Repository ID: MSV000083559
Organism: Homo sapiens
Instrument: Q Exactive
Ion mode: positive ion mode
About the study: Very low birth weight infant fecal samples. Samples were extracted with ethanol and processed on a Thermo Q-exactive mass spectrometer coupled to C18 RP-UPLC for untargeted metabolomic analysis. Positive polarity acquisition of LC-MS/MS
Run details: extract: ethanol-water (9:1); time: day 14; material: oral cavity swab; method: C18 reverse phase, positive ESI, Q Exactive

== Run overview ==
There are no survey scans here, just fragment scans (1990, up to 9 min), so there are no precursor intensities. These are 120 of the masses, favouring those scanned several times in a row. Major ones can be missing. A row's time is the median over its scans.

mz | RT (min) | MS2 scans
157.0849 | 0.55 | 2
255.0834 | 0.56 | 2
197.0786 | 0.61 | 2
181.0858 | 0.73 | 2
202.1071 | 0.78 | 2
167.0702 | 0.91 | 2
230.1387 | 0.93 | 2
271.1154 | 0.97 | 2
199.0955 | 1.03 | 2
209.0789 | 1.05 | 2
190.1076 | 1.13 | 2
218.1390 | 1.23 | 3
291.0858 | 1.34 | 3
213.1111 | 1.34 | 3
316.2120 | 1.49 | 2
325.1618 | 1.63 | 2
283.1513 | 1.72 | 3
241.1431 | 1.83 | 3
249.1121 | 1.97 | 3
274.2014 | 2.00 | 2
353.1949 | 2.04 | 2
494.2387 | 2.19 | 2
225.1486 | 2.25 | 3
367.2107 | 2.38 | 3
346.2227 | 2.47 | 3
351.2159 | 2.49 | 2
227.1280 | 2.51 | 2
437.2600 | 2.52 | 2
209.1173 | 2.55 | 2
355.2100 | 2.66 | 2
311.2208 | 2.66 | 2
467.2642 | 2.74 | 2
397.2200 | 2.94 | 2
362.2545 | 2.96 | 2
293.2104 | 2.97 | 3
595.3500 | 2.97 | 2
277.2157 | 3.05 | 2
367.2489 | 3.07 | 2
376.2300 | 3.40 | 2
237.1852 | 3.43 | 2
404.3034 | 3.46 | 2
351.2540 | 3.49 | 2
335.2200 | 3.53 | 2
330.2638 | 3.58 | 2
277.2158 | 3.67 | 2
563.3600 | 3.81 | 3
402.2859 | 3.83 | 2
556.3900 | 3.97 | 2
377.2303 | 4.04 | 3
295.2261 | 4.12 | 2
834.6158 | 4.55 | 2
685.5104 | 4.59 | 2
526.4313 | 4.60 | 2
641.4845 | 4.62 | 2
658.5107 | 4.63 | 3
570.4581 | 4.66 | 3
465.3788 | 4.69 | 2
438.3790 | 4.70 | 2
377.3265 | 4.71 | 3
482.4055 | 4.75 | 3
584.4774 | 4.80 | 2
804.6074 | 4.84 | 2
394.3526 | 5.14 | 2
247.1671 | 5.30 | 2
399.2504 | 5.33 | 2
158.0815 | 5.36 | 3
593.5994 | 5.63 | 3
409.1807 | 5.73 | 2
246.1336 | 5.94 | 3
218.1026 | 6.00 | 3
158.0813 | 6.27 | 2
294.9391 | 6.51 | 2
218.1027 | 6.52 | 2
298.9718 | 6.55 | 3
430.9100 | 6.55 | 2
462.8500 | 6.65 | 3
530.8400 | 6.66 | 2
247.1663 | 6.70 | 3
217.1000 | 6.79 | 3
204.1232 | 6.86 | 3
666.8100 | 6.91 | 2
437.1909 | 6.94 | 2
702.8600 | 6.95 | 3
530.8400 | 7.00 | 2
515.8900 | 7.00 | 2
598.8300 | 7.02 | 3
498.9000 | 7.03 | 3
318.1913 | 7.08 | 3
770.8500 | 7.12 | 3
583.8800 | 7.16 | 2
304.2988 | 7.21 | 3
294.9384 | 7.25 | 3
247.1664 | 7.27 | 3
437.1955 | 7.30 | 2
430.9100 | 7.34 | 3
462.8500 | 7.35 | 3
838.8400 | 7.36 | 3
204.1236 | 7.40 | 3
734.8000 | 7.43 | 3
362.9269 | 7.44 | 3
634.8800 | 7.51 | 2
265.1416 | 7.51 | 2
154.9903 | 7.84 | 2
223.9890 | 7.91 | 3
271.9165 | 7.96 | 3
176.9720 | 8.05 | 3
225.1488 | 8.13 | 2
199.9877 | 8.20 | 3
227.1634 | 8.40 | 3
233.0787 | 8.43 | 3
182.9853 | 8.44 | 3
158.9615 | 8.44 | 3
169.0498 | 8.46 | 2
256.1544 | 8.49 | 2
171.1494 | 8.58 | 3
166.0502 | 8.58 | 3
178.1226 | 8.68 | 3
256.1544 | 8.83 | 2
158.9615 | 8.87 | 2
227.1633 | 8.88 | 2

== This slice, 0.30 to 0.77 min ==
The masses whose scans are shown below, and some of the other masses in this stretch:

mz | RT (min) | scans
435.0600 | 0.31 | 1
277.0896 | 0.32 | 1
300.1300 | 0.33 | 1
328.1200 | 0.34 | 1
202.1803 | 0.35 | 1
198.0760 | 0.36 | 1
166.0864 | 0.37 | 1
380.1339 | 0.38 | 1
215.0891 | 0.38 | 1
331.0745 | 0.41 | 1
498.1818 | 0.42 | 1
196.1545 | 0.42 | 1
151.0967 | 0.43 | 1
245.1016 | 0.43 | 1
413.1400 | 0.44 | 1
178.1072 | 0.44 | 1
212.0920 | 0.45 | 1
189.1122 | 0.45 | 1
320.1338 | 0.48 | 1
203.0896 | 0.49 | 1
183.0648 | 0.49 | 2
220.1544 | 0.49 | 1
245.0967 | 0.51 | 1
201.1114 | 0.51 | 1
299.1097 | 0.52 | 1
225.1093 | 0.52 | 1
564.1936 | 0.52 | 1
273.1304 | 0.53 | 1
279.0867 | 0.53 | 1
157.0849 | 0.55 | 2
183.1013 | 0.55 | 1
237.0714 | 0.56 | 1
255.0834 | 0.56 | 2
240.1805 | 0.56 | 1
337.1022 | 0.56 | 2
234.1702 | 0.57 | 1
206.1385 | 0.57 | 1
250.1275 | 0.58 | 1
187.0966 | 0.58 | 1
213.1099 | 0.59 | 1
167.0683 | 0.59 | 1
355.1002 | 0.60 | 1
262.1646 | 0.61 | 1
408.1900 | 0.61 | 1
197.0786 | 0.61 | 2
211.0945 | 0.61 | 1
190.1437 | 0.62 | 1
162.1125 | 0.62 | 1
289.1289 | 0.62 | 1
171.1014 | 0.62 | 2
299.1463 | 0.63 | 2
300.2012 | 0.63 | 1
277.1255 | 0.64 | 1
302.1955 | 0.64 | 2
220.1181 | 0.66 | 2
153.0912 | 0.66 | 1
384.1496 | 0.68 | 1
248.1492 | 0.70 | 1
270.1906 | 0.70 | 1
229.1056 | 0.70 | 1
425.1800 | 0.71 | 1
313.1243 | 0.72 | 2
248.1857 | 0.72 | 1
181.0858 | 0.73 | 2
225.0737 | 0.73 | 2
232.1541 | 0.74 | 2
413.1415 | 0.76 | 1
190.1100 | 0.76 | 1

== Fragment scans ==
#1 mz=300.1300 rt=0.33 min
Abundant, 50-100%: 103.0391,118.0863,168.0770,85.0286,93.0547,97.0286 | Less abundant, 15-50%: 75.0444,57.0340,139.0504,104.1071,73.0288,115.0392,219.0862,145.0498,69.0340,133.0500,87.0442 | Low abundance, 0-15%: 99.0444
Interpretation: The ion is C10H22NO9+.
Peak formulas, by exact mass: 57.0340 = C3H5O+; 69.0340 = C4H5O+; 73.0288 = C3H5O2+; 75.0444 = C3H7O2+; 85.0286 = C4H5O2+; 87.0442 = C4H7O2+; 93.0547 = C3H9O3+; 97.0286 = C5H5O2+; 99.0444 = C5H7O2+; 103.0391 = C4H7O3+; 115.0392 = C5H7O3+; 133.0500 = C5H9O4+; 145.0498 = C6H9O4+; 219.0862 = C9H15O6+

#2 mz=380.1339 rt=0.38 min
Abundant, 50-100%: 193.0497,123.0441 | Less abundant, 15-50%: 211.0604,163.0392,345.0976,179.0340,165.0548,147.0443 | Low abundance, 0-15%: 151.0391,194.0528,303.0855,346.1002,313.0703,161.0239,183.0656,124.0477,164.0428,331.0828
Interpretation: Likely formula C18H18O8 ([M+NH4]+, ion C18H22NO8+).
Candidates for C18H18O8 [M+NH4]+, with the chance of each: 0.24 COC(=O)Cc1c(O)cc(O)c2c1OC(c1ccc(O)c(O)c1)C(O)C2; 0.76 other
Peak formulas, by exact mass: 123.0441 = C7H7O2+; 147.0443 = C9H7O2+; 151.0391 = C8H7O3+; 161.0239 = C9H5O3+; 163.0392 = C9H7O3+; 165.0548 = C9H9O3+; 179.0340 = C9H7O4+; 183.0656 = C9H11O4+; 193.0497 = C10H9O4+; 211.0604 = C10H11O5+; 303.0855 = C16H15O6+ loss of C2H7NO2; 313.0703 = C17H13O6+; 331.0828 = C17H15O7+; 345.0976 = C18H17O7+ loss of H2O + NH3

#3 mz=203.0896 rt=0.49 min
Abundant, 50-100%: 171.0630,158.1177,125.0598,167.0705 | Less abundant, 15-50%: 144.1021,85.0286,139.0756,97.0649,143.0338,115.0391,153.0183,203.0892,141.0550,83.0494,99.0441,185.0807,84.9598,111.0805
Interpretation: Losses from the precursor: CH4O to 171.0630. By mass alone: 125.0598 C7H9O2+, 115.0391 C5H7O3+, 111.0805 C7H11O+, 99.0441 C5H7O2+, 97.0649 C6H9O+, 85.0286 C4H5O2+. No confident formula. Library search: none.

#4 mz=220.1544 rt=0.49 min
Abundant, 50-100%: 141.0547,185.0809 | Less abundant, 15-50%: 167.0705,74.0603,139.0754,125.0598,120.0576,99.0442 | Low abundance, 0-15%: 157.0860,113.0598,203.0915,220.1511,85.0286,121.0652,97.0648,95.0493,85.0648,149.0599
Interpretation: Ion formula probably C10H22NO4+.

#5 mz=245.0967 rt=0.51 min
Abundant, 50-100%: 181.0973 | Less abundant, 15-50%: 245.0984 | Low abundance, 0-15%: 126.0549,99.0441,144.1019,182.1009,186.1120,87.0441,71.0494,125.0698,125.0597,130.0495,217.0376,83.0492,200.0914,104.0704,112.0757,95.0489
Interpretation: By mass alone: 144.1019 C7H14NO2+, 126.0549 C6H8NO2+, 99.0441 C5H7O2+, 87.0441 C4H7O2+. No confident formula. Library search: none.

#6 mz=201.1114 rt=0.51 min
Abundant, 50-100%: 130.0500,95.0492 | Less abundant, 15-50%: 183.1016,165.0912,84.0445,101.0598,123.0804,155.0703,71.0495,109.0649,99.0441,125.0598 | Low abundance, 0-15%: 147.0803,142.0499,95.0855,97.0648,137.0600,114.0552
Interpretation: The ion is C10H17O4+. This ion alone may not settle the call.
Peak formulas, by exact mass: 71.0495 = C4H7O+; 95.0492 = C6H7O+; 95.0855 = C7H11+; 97.0648 = C6H9O+; 99.0441 = C5H7O2+; 101.0598 = C5H9O2+; 109.0649 = C7H9O+ loss of C3H8O3; 125.0598 = C7H9O2+ loss of C3H8O2; 137.0600 = C8H9O2+; 147.0803 = C10H11O+ loss of 3 H2O; 155.0703 = C8H11O3+ loss of C2H6O; 165.0912 = C10H13O2+ loss of 2 H2O; 183.1016 = C10H15O3+ loss of H2O

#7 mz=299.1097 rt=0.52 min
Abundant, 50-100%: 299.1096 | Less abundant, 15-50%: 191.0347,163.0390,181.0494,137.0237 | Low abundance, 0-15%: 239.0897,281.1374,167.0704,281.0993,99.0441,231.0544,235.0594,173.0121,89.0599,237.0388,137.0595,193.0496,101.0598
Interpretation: Ion formula probably C12H20NaO7+. A better scan would help confirm this.
Candidates for C12H20O7 [M+Na]+, with the chance of each: 0.18 Triethyl citrate, CCOC(=O)CC(O)(CC(=O)OCC)C(=O)OCC; 0.82 other
Peak formulas, by exact mass: 89.0599 = C4H9O2+; 99.0441 = C5H7O2+; 101.0598 = C5H9O2+; 137.0237 = C7H5O3+; 137.0595 = C8H9O2+; 163.0390 = C9H7O3+; 167.0704 = C9H11O3+; 181.0494 = C9H9O4+; 193.0496 = C10H9O4+; 239.0897 = C10H16NaO5+ loss of C2H4O2; 281.0993 = C12H18NaO6+ loss of H2O; 299.1096 = C12H20NaO7+ (precursor)

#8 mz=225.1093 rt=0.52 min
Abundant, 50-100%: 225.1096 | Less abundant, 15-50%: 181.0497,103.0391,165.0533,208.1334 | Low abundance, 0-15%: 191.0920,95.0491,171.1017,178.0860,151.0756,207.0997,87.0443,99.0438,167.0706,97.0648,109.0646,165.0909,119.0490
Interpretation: Likely formula C10H18O4 ([M+Na]+, ion C10H18NaO4+).
Peak formulas, by exact mass: 87.0443 = C4H7O2+; 95.0491 = C6H7O+; 97.0648 = C6H9O+; 99.0438 = C5H7O2+; 103.0391 = C4H7O3+; 109.0646 = C7H9O+; 119.0490 = C8H7O+; 151.0756 = C9H11O2+; 165.0533 = C7H10NaO3+ loss of C3H8O; 165.0909 = C10H13O2+; 171.1017 = C9H15O3+ loss of CH3NaO; 207.0997 = C10H16NaO3+ loss of H2O; 225.1096 = C10H18NaO4+ (precursor)

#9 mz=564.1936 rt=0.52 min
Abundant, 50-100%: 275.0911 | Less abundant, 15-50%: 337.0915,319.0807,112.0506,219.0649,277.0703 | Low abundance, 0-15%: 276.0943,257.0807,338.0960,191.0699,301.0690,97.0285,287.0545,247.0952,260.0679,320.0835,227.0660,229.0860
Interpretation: Likely formula C23H30O15 ([M+NH4]+, ion C23H34NO15+).
Peak formulas, by exact mass: 97.0285 = C5H5O2+; 191.0699 = C11H11O3+; 219.0649 = C12H11O4+; 257.0807 = C15H13O4+; 275.0911 = C15H15O5+; 277.0703 = C14H13O6+; 287.0545 = C15H11O6+; 337.0915 = C16H17O8+

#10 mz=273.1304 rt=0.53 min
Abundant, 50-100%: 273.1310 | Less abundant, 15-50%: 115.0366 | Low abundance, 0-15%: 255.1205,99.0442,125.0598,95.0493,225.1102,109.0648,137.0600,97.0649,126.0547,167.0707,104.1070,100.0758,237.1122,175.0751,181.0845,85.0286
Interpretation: Ion formula probably C9H17N6O4+.
Candidates for C9H16N6O4 [M+H]+, with the chance of each: 0.29 Decarbamoylneosaxitoxin, N=C1N(O)C(CO)C2N=C(N)NC23N1CCC3(O)O; 0.08 11-Hydroxydecarbamoylsaxitoxin, NC1=NC2C(CO)N=C(N)N3CC(O)C(O)(O)C23N1; 0.05 NC1=NC2C(CO)[N+]([O-])=C(N)N3CCC(O)(O)C23N1; 0.58 other
Peak formulas, by exact mass: 85.0286 = C4H5O2+; 99.0442 = C5H7O2+; 100.0758 = C5H10NO+; 104.1070 = C5H14NO+; 126.0547 = C6H8NO2+; 181.0845 = C8H11N3O2+•; 225.1102 = C8H13N6O2+ loss of CH4O2; 255.1205 = C9H15N6O3+ loss of H2O; 273.1310 = C9H17N6O4+ (precursor)

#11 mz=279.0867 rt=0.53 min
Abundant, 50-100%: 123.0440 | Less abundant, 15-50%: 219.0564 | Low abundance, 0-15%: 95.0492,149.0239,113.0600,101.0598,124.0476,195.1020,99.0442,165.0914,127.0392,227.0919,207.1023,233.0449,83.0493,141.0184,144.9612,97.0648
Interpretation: Ranked ion formulas (unconfirmed): C14H15O6+, score 0.75. The first would be C14H14O6 as [M+H]+. If C14H15O6+: fragments: 233.0449 C12H9O5+, 207.1023 C12H15O3+, 195.1020 C11H15O3+, 165.0914 C10H13O2+, 149.0239 C8H5O3+, 141.0184 C6H5O4+, 127.0392 C6H7O3+, 123.0440 C7H7O2+, 113.0600 C6H9O2+, 101.0598 C5H9O2+, 99.0442 C5H7O2+, 97.0648 C6H9O+, 95.0492 C6H7O+, 83.0493 C5H7O+. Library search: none.

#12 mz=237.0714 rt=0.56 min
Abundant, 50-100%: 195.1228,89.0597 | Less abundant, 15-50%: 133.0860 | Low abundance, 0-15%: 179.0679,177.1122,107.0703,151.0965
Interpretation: By mass alone: 133.0860 C6H13O3+, 107.0703 C4H11O3+, 89.0597 C4H9O2+. Often a marker: 133.0860 (polyethylene glycol unit), 89.0597 (polyethylene glycol unit); isomers are possible. No confident formula. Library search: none.

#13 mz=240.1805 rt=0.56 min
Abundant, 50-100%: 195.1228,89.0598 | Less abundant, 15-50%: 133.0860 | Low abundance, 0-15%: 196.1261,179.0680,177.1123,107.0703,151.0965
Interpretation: [M+NH4]+ of C10H22O5, probably 3,6,9,12-Tetraoxatetradecan-1-ol, CCOCCOCCOCCOCCO. Class: Organooxygen compounds.
Candidates for C10H22O5 [M+NH4]+, with the chance of each: 0.73 3,6,9,12-Tetraoxatetradecan-1-ol, CCOCCOCCOCCOCCO; 0.27 other
Peak formulas, by exact mass: 89.0598 = C4H9O2+; 107.0703 = C4H11O3+ from *OCCOCCO; 151.0965 = C6H15O4+ from *OCCOCCOCCO; 177.1123 = C8H17O4+; 195.1228 = C8H19O5+ loss of C2H7N

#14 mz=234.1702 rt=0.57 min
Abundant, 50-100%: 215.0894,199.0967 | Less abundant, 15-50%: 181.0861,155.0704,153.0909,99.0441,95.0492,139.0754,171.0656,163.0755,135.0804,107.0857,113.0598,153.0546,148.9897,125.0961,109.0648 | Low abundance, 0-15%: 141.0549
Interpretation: Likely formula C11H20O4 ([M+NH4]+, ion C11H24NO4+).

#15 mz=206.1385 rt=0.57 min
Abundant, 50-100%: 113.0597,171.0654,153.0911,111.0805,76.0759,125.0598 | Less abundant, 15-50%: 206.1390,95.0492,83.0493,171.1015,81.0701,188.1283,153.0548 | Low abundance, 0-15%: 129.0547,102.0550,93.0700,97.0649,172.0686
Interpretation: Ion formula probably C9H20NO4+.
Peak formulas, by exact mass: 81.0701 = C6H9+; 83.0493 = C5H7O+; 93.0700 = C7H9+; 95.0492 = C6H7O+; 97.0649 = C6H9O+; 111.0805 = C7H11O+; 113.0597 = C6H9O2+; 125.0598 = C7H9O2+; 129.0547 = C6H9O3+; 153.0911 = C9H13O2+ loss of 2 H2O + NH3; 171.1015 = C9H15O3+ loss of H2O + NH3; 188.1283 = C9H18NO3+ loss of H2O; 206.1390 = C9H20NO4+ (precursor)

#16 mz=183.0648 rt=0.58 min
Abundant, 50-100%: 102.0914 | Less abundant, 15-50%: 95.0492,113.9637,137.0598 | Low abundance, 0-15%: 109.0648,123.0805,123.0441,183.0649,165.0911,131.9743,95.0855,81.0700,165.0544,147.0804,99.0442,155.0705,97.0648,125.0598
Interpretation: The ion is C9H11O4+. Much of the strong signal is not assigned to this ion.

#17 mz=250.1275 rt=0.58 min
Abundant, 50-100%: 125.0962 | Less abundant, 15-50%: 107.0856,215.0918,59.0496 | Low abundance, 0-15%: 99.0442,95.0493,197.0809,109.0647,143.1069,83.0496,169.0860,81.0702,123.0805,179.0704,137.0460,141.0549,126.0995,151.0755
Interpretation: Ion formula probably C10H20NO6+. A better scan would help confirm this.
Peak formulas, by exact mass: 59.0496 = C3H7O+; 81.0702 = C6H9+; 83.0496 = C5H7O+; 95.0493 = C6H7O+; 99.0442 = C5H7O2+; 107.0856 = C8H11+; 109.0647 = C7H9O+; 125.0962 = C8H13O+; 141.0549 = C7H9O3+; 143.1069 = C8H15O2+; 151.0755 = C9H11O2+; 169.0860 = C9H13O3+; 179.0704 = C10H11O3+; 197.0809 = C10H13O4+ loss of 2 H2O + NH3; 215.0918 = C10H15O5+ loss of H2O + NH3

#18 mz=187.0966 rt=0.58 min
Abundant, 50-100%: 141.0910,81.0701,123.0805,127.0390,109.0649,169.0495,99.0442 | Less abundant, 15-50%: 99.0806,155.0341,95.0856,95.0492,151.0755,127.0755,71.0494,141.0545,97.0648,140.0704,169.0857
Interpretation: The ion is C9H15O4+. A better scan would help confirm this.
Peak formulas, by exact mass: 71.0494 = C4H7O+; 81.0701 = C6H9+; 95.0492 = C6H7O+ loss of C3H8O3; 95.0856 = C7H11+ loss of C2H4O4; 97.0648 = C6H9O+ loss of C3H6O3; 99.0442 = C5H7O2+ loss of C4H8O2; 99.0806 = C6H11O+ loss of C3H4O3; 109.0649 = C7H9O+ loss of C2H6O3; 127.0390 = C6H7O3+ loss of C3H8O; 127.0755 = C7H11O2+ loss of C2H4O2; 141.0545 = C7H9O3+ loss of C2H6O; 141.0910 = C8H13O2+ loss of CH2O2; 151.0755 = C9H11O2+ loss of 2 H2O; 169.0857 = C9H13O3+ loss of H2O

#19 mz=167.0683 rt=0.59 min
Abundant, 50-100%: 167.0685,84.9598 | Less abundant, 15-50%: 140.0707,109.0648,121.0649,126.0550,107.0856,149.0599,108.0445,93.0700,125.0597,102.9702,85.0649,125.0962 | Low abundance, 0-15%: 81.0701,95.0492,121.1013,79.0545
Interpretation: By mass alone: 126.0550 C6H8NO2+, 125.0597 C7H9O2+, 109.0648 C7H9O+, 108.0445 C6H6NO+, 107.0856 C8H11+, 95.0492 C6H7O+, 85.0649 C5H9O+, 81.0701 C6H9+. No confident formula. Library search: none.

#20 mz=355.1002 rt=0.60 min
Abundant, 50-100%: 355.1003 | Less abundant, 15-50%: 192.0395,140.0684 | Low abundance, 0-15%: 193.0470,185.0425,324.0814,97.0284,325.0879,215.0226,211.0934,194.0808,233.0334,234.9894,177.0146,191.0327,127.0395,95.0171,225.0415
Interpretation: Likely formula C14H20O9 ([M+Na]+, ion C14H20NaO9+).
Candidates for C14H20O9 [M+Na]+, with the chance of each: 0.08 Leonuriside A, COc1cc(O)cc(OC)c1OC1OC(CO)C(O)C(O)C1O; 0.05 Koaburaside, COc1cc(OC2OC(CO)C(O)C(O)C2O)cc(OC)c1O; 0.87 other
Peak formulas, by exact mass: 97.0284 = C5H5O2+; 185.0425 = C6H10NaO5+; 192.0395 = C8H9NaO4+•; 193.0470 = C8H10NaO4+; 211.0934 = C9H16NaO4+; 324.0814 = C13H17NaO8+•; 355.1003 = C14H20NaO9+ (precursor)

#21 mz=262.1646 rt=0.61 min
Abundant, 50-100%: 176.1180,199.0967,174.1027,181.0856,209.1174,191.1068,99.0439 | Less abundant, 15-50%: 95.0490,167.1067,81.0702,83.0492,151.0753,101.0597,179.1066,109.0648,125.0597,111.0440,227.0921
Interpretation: Likely formula C12H20O5 ([M+NH4]+, ion C12H24NO5+). A better scan would help confirm this.
Peak formulas, by exact mass: 81.0702 = C6H9+; 83.0492 = C5H7O+; 95.0490 = C6H7O+; 99.0439 = C5H7O2+; 101.0597 = C5H9O2+; 109.0648 = C7H9O+; 111.0440 = C6H7O2+; 125.0597 = C7H9O2+; 151.0753 = C9H11O2+; 167.1067 = C10H15O2+; 179.1066 = C11H15O2+; 181.0856 = C10H13O3+; 191.1068 = C12H15O2+; 199.0967 = C10H15O4+; 209.1174 = C12H17O3+ loss of 2 H2O + NH3

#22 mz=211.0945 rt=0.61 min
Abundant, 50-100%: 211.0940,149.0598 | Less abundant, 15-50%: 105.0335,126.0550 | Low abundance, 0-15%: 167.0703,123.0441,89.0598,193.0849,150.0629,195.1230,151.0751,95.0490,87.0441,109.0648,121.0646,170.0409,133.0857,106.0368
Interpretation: Ion formula probably C9H16NaO4+. This ion alone may not settle the call.

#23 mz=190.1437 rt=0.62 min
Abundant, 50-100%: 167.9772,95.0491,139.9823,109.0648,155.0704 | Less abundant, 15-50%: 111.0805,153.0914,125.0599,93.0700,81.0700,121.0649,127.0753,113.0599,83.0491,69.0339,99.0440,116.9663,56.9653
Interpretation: Likely formula C9H16O3 ([M+NH4]+, ion C9H20NO3+).
Peak formulas, by exact mass: 69.0339 = C4H5O+; 81.0700 = C6H9+; 83.0491 = C5H7O+; 93.0700 = C7H9+; 95.0491 = C6H7O+; 99.0440 = C5H7O2+; 109.0648 = C7H9O+; 111.0805 = C7H11O+; 113.0599 = C6H9O2+; 127.0753 = C7H11O2+

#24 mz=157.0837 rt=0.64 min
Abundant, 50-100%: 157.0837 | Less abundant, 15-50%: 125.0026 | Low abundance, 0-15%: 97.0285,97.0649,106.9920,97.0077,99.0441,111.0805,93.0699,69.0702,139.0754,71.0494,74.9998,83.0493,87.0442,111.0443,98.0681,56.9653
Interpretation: By mass alone: 111.0443 C6H7O2+, 99.0441 C5H7O2+, 97.0285 C5H5O2+, 87.0442 C4H7O2+, 83.0493 C5H7O+. No confident formula. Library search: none.

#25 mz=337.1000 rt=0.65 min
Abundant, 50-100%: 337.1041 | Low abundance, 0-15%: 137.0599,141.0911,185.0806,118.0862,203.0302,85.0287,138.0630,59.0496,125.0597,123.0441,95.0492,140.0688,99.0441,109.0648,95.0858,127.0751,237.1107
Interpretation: By mass alone: 141.0911 C8H13O2+, 125.0597 C7H9O2+, 123.0441 C7H7O2+, 118.0862 C5H12NO2+, 109.0648 C7H9O+, 99.0441 C5H7O2+, 95.0858 C7H11+, 95.0492 C6H7O+, 85.0287 C4H5O2+, 59.0496 C3H7O+. Ranked ion formulas (unconfirmed): C13H18N2NaO7+, score 0.11. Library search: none.

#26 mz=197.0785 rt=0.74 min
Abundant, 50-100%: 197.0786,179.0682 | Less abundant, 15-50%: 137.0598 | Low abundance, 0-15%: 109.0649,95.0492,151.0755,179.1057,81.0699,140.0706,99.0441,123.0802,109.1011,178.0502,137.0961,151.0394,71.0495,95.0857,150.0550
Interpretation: Likely formula C8H14O4 ([M+Na]+, ion C8H14NaO4+).
Peak formulas, by exact mass: 71.0495 = C4H7O+; 81.0699 = C6H9+; 95.0492 = C6H7O+; 95.0857 = C7H11+; 99.0441 = C5H7O2+ loss of C3H7NaO2; 109.0649 = C7H9O+; 137.0598 = C8H9O2+; 179.0682 = C8H12NaO3+ loss of H2O; 197.0786 = C8H14NaO4+ (precursor)

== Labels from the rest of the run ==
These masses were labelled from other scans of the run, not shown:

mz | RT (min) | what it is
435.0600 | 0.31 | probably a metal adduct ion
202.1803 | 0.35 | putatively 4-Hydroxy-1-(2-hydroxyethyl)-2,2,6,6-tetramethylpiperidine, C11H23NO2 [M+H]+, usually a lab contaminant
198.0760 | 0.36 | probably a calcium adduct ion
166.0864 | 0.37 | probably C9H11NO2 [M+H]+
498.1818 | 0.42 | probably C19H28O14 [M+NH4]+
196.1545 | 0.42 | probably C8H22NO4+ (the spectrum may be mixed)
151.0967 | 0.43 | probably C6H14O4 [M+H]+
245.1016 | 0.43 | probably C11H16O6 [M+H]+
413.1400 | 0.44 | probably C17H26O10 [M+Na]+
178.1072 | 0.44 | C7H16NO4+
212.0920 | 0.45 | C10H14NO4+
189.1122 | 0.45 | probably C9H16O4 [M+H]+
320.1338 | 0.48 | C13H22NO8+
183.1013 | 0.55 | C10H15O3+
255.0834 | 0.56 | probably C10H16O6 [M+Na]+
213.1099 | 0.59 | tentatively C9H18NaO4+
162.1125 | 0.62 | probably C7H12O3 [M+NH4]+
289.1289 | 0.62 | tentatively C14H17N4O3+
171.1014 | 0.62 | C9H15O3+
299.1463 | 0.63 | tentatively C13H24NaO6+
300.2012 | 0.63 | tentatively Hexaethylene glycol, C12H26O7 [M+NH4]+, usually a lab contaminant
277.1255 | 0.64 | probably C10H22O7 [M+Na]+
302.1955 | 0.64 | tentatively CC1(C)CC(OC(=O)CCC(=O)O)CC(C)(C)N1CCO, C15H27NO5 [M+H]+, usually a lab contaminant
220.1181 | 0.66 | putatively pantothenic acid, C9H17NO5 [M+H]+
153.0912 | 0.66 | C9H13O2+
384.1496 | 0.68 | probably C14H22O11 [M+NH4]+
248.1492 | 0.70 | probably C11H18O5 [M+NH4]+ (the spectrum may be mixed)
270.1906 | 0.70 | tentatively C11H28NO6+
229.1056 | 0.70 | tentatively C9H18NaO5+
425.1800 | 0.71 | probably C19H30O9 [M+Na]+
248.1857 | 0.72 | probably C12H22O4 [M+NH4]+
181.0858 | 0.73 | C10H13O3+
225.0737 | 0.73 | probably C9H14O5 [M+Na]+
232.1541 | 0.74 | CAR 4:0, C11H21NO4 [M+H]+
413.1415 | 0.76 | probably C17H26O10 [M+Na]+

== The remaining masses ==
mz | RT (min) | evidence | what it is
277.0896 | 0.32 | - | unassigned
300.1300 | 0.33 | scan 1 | C10H22NO9+
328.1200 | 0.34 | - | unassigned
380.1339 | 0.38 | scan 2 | probably C18H18O8 [M+NH4]+
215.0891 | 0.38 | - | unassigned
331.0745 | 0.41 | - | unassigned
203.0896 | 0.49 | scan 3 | unassigned
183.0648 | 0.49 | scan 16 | probably C9H11O4+ (the spectrum may be mixed)
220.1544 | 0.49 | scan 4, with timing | probably [M+NH4]+ of the molecule that gives 225.1093 (C10H18O4)
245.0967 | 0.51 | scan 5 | unassigned
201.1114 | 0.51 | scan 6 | probably C10H17O4+
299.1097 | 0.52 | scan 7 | tentatively C12H20NaO7+
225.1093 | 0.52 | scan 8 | probably C10H18O4 [M+Na]+
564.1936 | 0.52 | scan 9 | probably C23H30O15 [M+NH4]+
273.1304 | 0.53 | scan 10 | tentatively C9H17N6O4+
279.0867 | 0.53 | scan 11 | unassigned
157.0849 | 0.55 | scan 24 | unassigned
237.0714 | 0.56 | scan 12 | unassigned
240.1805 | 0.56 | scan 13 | likely 3,6,9,12-Tetraoxatetradecan-1-ol, C10H22O5 [M+NH4]+, usually a lab contaminant
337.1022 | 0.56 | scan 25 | unassigned
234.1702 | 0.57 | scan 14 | probably C11H20O4 [M+NH4]+
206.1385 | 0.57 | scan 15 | tentatively C9H20NO4+
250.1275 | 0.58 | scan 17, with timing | probably [M+NH4]+ of the molecule that gives 255.0834 (C10H16O6)
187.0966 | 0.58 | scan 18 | probably C9H15O4+
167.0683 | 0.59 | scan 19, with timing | probably [M+Na]+ of the molecule that gives 162.1125 (C7H12O3)
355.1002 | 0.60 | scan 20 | probably C14H20O9 [M+Na]+
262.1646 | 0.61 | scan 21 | probably C12H20O5 [M+NH4]+
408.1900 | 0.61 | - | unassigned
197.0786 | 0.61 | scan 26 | probably C8H14O4 [M+Na]+
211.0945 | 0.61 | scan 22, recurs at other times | tentatively C9H16NaO4+ (perhaps background, or a peak's tail)
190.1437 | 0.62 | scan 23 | probably C9H16O3 [M+NH4]+
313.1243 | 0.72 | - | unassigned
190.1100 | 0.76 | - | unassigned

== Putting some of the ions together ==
- At 0.52 min, 2 masses probably come from one molecule, C10H18O4: 225.1093 [M+Na]+ and 220.1544 [M+NH4]+.
- At 0.56 min, 2 masses probably come from one molecule, C10H16O6: 255.0834 [M+Na]+ and 250.1275 [M+NH4]+.
- At 0.62 min, 2 masses probably come from one molecule, C7H12O3: 162.1125 [M+NH4]+ and 167.0683 [M+Na]+.